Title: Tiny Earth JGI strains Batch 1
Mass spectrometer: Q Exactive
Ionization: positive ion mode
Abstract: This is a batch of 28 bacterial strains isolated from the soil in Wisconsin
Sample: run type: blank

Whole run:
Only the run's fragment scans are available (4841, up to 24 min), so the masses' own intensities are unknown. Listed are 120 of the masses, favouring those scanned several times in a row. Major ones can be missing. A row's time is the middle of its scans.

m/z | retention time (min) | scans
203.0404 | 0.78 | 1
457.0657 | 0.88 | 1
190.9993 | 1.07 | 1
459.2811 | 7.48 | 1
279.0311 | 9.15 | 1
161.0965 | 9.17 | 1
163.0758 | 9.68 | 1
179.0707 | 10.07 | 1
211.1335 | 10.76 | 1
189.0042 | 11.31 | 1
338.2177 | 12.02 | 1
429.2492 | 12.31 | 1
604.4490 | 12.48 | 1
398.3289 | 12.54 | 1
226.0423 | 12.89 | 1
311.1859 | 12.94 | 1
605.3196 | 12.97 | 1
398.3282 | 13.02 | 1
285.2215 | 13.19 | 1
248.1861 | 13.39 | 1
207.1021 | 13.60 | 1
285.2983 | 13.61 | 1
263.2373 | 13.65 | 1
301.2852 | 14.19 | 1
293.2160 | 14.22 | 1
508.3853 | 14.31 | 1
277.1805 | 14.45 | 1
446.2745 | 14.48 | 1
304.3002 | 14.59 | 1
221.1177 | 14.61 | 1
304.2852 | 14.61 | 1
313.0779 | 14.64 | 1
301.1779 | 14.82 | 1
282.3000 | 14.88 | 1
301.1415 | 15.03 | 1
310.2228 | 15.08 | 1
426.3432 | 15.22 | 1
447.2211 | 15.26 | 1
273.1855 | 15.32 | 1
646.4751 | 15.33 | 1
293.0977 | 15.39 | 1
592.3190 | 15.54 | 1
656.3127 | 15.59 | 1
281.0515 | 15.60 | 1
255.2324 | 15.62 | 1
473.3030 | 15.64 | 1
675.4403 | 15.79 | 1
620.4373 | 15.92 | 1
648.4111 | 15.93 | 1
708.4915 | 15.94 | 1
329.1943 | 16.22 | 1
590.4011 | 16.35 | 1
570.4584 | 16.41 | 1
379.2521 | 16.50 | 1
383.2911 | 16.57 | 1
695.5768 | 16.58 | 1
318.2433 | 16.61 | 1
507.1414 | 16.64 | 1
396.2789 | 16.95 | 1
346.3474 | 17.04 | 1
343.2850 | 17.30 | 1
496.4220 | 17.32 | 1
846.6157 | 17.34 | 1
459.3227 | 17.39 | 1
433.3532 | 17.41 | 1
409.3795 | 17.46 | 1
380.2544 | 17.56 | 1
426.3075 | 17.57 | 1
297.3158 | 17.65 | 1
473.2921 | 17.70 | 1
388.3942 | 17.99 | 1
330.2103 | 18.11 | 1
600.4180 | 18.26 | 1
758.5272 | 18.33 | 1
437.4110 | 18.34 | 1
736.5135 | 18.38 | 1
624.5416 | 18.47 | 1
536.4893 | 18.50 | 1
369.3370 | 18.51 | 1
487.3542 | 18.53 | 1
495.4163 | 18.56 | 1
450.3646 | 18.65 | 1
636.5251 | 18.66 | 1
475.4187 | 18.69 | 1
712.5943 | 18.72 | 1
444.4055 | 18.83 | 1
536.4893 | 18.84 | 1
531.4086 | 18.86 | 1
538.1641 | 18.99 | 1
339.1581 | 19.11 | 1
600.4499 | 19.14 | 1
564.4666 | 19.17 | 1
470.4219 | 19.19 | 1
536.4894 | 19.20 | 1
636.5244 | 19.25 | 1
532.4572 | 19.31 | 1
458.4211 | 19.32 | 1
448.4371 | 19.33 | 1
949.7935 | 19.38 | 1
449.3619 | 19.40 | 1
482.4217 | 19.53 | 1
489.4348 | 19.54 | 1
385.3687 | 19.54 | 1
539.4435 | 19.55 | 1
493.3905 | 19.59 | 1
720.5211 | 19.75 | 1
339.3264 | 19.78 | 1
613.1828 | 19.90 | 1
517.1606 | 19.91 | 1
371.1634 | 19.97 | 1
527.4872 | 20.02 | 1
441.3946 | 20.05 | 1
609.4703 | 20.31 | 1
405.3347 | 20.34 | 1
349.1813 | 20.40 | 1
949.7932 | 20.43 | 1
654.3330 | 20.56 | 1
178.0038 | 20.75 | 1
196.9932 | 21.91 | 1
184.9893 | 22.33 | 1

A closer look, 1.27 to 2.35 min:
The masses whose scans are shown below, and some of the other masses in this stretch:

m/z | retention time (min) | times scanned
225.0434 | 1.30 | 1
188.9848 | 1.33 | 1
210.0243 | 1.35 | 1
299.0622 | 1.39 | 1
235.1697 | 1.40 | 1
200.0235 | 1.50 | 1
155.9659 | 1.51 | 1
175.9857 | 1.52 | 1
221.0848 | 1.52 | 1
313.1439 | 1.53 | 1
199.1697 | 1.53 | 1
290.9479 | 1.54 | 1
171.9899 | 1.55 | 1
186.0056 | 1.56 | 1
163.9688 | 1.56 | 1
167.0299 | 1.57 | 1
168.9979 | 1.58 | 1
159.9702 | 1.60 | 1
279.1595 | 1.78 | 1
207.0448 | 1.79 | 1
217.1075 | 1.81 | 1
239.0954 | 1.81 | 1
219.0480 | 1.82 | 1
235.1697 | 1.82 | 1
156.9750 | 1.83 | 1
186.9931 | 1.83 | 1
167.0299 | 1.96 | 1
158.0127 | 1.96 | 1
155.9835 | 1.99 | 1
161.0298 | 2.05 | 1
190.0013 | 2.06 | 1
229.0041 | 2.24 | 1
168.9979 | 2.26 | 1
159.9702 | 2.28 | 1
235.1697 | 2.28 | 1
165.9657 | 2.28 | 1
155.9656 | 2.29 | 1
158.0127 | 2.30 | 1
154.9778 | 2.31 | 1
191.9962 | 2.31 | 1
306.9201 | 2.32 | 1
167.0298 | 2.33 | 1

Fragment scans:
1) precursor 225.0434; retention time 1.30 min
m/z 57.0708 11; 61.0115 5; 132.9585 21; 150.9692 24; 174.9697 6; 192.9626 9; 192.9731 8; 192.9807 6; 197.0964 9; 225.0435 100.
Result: Unassigned.

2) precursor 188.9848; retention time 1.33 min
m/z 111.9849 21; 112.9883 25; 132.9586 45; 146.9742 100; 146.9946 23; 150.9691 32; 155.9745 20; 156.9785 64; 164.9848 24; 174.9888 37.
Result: Likely inorganic or metal-containing ion.

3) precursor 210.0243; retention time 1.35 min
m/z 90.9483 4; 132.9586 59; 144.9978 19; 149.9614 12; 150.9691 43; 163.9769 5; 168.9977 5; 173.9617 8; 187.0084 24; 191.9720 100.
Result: Likely inorganic or metal-containing ion.

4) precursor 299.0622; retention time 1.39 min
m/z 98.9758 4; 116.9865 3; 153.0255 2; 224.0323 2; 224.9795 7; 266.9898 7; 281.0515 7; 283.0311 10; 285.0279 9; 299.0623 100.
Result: Losses from the precursor: H2O to 281.0515.

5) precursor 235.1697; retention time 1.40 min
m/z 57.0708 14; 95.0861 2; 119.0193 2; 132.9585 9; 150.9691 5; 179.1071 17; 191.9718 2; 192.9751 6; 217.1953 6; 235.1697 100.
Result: C15H23O2+; most likely C15H22O2 as [M+H]+. No structure assigned.

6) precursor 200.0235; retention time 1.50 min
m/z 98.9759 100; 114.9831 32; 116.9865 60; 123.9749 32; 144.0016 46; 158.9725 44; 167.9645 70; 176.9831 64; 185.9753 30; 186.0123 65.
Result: Likely inorganic or metal-containing ion.

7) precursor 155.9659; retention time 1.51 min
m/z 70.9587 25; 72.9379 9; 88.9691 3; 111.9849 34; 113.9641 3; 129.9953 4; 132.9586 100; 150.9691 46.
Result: Likely inorganic or metal-containing ion.

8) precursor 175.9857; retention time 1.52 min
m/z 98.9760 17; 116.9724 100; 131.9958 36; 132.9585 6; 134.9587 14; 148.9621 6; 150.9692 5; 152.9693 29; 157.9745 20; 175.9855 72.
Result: Likely inorganic or metal-containing ion.

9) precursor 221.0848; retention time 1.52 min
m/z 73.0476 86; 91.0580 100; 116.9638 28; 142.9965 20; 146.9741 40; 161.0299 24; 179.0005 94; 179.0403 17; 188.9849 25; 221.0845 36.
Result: Unassigned.

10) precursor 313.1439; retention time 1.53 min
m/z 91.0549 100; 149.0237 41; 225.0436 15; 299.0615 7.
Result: Tentatively Benzyl butyl phthalate, CCCCOC(=O)c1ccccc1C(=O)OCc1ccccc1 or a related isomer (C19H20O4, [M+H]+).
Assigned peaks:
  91.0549: C7H7+
  149.0237: C8H5O3+

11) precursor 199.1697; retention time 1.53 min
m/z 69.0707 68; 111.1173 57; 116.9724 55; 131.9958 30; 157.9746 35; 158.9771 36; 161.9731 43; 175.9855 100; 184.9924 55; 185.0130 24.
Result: The ion is C12H23O2+. Some main peaks are unassigned, so the spectrum may be mixed.

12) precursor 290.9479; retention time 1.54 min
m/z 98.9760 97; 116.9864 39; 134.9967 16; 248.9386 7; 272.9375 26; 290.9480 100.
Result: Likely inorganic or metal-containing ion.

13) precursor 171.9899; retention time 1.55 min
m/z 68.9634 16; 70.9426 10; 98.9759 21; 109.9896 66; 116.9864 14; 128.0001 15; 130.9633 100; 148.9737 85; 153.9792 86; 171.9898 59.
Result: Likely inorganic or metal-containing ion.

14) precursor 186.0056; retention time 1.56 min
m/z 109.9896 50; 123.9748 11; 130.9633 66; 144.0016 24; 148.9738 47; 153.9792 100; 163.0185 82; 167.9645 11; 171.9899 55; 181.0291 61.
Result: Likely inorganic or metal-containing ion.

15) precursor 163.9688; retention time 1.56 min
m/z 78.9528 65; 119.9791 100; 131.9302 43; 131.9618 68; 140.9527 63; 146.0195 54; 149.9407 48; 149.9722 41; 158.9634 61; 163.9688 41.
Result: Likely inorganic or metal-containing ion.

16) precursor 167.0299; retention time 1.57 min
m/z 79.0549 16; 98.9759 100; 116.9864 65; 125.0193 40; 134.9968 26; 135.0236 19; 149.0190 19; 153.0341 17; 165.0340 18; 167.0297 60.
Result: Losses from the precursor: H2O to 149.0190, C2H2O to 125.0193. Fragments with one fitting formula: 79.0549 C6H7+.

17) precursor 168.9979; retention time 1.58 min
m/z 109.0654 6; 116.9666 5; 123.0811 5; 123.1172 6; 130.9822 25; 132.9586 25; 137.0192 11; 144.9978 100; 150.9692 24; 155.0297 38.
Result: Unknown.

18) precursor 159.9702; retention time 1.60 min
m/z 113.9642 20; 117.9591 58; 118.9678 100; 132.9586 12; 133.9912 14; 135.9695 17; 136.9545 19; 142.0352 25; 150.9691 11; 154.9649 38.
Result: Likely inorganic or metal-containing ion.

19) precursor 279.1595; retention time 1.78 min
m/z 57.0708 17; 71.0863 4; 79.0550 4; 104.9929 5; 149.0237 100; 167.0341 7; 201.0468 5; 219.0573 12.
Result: Likely Dibutyl phthalate, CCCCOC(=O)c1ccccc1C(=O)OCCCC or a close isomer (C16H22O4, [M+H]+). Class: Benzene and substituted derivatives.
Assigned peaks:
  57.0708: C4H9+
  149.0237: C8H5O3+
  167.0341: C8H7O4+

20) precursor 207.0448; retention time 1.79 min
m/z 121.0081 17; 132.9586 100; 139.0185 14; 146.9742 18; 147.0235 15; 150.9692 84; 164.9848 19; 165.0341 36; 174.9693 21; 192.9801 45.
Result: Likely inorganic or metal-containing ion.

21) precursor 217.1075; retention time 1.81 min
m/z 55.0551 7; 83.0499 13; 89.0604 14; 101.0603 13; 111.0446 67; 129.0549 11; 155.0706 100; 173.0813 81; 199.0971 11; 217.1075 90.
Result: Tentatively Lactone G (AA-DEG), O=C1CCCCC(=O)OCCOCCO1 (C10H16O5, [M+H]+).
Assigned peaks:
  55.0551: C4H7+
  83.0499: C5H7O+
  89.0604: C4H9O2+
  101.0603: C5H9O2+
  111.0446: C6H7O2+
  129.0549: C6H9O3+ (C4H8O2 lost)
  155.0706: C8H11O3+ (C2H6O2 lost)
  173.0813: C8H13O4+ (C2H4O lost)
  199.0971: C10H15O4+ (H2O lost)
  217.1075: C10H17O5+ (precursor)
Ranked candidates for C10H16O5 [M+H]+:
  61% Lactone G (AA-DEG), O=C1CCCCC(=O)OCCOCCO1
  39% other

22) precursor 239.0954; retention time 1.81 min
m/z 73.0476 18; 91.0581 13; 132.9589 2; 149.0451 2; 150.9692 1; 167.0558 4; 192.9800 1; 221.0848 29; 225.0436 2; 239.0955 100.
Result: Likely siloxane background ion.

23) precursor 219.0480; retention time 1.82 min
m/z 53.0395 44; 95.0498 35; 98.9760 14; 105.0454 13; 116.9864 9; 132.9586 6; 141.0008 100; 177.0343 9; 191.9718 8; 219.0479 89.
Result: Tentatively Diphenylsulfone, O=S(=O)(c1ccccc1)c1ccccc1 (C12H10O2S, [M+H]+). This spectrum alone may not be enough to confirm it.
Assigned peaks:
  53.0395: C4H5+
  95.0498: C6H7O+
  141.0008: C6H5O2S+ (C6H6 lost)
  219.0479: C12H11O2S+ (precursor)
Ranked candidates for C12H10O2S [M+H]+:
  55% Diphenylsulfone, O=S(=O)(c1ccccc1)c1ccccc1
  45% other

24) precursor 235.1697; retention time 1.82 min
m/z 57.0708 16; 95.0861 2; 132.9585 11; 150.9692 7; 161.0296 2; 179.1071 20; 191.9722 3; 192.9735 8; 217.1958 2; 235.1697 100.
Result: Tentatively 3,5-Ditert-butyl-4-hydroxybenzaldehyde, CC(C)(C)c1cc(C=O)cc(C(C)(C)C)c1O or a related isomer (C15H22O2, [M+H]+).
Assigned peaks:
  57.0708: C4H9+
  95.0861: C7H11+
  179.1071: C11H15O2+ (C4H8 lost)
  235.1697: C15H23O2+ (precursor)
Ranked candidates for C15H22O2 [M+H]+:
  35% 3,5-Ditert-butyl-4-hydroxybenzaldehyde, CC(C)(C)c1cc(C=O)cc(C(C)(C)C)c1O
  14% 3,5-Di-tert-butylsalicylaldehyde, CC(C)(C)c1cc(C=O)c(O)c(C(C)(C)C)c1
  3% 2-methylpropyl 4-butylbenzoate, CCCCc1ccc(C(=O)OCC(C)C)cc1
  48% other

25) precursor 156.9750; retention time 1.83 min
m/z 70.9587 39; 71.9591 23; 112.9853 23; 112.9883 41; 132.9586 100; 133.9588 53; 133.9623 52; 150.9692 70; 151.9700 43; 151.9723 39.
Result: Likely inorganic or metal-containing ion.

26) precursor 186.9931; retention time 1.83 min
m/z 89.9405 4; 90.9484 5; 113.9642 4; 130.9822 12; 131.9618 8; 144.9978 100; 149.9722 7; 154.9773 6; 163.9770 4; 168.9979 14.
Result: Likely inorganic or metal-containing ion.

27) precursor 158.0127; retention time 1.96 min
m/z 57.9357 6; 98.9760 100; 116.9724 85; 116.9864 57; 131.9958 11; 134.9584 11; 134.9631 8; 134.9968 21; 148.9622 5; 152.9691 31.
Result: Likely inorganic or metal-containing ion.

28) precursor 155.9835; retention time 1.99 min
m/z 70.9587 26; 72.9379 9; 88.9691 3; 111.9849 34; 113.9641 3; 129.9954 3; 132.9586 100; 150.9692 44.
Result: Likely inorganic or metal-containing ion.

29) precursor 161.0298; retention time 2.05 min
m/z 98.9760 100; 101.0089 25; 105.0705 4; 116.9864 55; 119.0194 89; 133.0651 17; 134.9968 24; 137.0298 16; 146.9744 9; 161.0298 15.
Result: Losses from the precursor: C2H2O to 119.0194, C2H4O2 to 101.0089.

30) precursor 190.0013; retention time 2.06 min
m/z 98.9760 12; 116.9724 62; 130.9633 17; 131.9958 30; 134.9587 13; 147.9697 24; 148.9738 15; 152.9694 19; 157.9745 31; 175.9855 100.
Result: Likely inorganic or metal-containing ion.

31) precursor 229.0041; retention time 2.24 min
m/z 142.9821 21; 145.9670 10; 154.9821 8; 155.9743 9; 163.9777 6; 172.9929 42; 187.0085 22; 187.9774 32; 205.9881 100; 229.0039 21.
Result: Likely inorganic or metal-containing ion.

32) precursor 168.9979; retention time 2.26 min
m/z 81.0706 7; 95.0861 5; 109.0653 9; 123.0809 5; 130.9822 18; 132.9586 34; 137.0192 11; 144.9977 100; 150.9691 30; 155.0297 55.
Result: Unassigned.

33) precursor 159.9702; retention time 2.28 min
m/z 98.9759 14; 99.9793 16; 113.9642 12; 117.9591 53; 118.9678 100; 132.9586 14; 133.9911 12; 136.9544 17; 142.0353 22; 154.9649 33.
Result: Likely inorganic or metal-containing ion.

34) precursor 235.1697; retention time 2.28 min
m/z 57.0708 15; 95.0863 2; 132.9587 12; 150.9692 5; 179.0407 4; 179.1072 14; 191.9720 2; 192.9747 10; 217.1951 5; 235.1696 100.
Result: C15H23O2+; most likely C15H22O2 as [M+H]+. No structure assigned.

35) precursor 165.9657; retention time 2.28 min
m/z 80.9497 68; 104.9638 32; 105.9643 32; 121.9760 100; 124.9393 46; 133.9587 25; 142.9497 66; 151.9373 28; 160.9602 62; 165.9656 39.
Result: Likely inorganic or metal-containing ion.

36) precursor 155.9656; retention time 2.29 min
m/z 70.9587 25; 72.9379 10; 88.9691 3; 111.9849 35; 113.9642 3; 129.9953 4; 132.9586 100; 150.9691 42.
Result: Likely inorganic or metal-containing ion.

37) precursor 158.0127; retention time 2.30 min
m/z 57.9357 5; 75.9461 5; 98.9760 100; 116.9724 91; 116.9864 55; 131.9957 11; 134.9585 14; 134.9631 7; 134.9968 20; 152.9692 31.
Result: Likely inorganic or metal-containing ion.

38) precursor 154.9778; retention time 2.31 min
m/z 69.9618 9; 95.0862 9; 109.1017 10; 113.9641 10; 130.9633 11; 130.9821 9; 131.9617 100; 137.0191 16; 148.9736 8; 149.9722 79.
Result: Unknown.

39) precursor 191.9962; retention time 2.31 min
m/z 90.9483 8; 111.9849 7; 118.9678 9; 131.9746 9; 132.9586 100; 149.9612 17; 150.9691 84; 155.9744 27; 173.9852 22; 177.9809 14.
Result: Likely inorganic or metal-containing ion.

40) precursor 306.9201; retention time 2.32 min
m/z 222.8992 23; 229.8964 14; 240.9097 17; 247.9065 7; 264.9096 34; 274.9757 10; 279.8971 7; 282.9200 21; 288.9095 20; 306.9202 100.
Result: Likely inorganic or metal-containing ion.

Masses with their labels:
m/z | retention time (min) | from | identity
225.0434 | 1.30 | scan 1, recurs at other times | unknown (perhaps background, or a peak's tail)
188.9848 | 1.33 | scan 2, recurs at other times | probably an inorganic or metal-containing ion (perhaps background, or a peak's tail)
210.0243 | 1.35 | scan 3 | probably an inorganic or metal-containing ion
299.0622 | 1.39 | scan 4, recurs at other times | unknown (perhaps background, or a peak's tail)
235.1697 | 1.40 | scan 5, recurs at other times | probably C15H22O2 [M+H]+ (perhaps background, or a peak's tail)
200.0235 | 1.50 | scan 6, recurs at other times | probably an inorganic or metal-containing ion (perhaps background, or a peak's tail)
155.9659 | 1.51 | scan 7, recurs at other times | probably an inorganic or metal-containing ion (perhaps background, or a peak's tail)
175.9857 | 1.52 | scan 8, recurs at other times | probably an inorganic or metal-containing ion (perhaps background, or a peak's tail)
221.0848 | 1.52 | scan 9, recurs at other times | unknown (perhaps background, or a peak's tail)
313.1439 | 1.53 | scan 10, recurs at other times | tentatively Benzyl butyl phthalate or an isomer, C19H20O4 [M+H]+, usually a lab contaminant (perhaps background, or a peak's tail)
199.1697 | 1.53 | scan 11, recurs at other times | probably C12H23O2+ (the spectrum may be mixed) (perhaps background, or a peak's tail)
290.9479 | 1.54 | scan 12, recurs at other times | probably an inorganic or metal-containing ion (perhaps background, or a peak's tail)
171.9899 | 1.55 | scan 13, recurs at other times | probably an inorganic or metal-containing ion (perhaps background, or a peak's tail)
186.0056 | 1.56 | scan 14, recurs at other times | probably an inorganic or metal-containing ion (perhaps background, or a peak's tail)
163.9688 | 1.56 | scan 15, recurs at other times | probably an inorganic or metal-containing ion (perhaps background, or a peak's tail)
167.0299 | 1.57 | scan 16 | unknown
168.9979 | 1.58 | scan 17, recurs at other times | unknown (perhaps background, or a peak's tail)
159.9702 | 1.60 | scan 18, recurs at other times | probably an inorganic or metal-containing ion (perhaps background, or a peak's tail)
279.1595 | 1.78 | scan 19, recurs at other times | likely Dibutyl phthalate or an isomer, C16H22O4 [M+H]+, usually a lab contaminant (perhaps background, or a peak's tail)
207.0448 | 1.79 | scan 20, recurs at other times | probably an inorganic or metal-containing ion (perhaps background, or a peak's tail)
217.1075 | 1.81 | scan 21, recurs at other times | tentatively Lactone G (AA-DEG), C10H16O5 [M+H]+, usually a lab contaminant (perhaps background, or a peak's tail)
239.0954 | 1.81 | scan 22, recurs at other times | probably a siloxane background ion (perhaps background, or a peak's tail)
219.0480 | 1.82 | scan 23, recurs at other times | tentatively Diphenylsulfone, C12H10O2S [M+H]+, usually a lab contaminant (perhaps background, or a peak's tail)
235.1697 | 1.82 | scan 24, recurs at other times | tentatively 3,5-Ditert-butyl-4-hydroxybenzaldehyde or an isomer, C15H22O2 [M+H]+, usually a lab contaminant (perhaps background, or a peak's tail)
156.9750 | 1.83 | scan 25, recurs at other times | probably an inorganic or metal-containing ion (perhaps background, or a peak's tail)
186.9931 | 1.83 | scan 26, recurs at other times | probably an inorganic or metal-containing ion (perhaps background, or a peak's tail)
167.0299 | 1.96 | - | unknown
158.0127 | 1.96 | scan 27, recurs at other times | probably an inorganic or metal-containing ion (perhaps background, or a peak's tail)
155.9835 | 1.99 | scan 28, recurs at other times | probably an inorganic or metal-containing ion (perhaps background, or a peak's tail)
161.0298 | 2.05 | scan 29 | unknown
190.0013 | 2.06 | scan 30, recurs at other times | probably an inorganic or metal-containing ion (perhaps background, or a peak's tail)
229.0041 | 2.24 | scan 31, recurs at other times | probably an inorganic or metal-containing ion (perhaps background, or a peak's tail)
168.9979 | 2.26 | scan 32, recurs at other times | unknown (perhaps background, or a peak's tail)
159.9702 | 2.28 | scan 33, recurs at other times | probably an inorganic or metal-containing ion (perhaps background, or a peak's tail)
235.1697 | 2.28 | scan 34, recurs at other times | probably C15H22O2 [M+H]+ (perhaps background, or a peak's tail)
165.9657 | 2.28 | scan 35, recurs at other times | probably an inorganic or metal-containing ion (perhaps background, or a peak's tail)
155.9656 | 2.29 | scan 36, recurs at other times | probably an inorganic or metal-containing ion (perhaps background, or a peak's tail)
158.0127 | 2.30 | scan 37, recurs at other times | probably an inorganic or metal-containing ion (perhaps background, or a peak's tail)
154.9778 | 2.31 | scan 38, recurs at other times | unknown (perhaps background, or a peak's tail)
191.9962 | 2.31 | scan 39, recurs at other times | probably an inorganic or metal-containing ion (perhaps background, or a peak's tail)
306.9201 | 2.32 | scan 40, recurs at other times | probably an inorganic or metal-containing ion (perhaps background, or a peak's tail)
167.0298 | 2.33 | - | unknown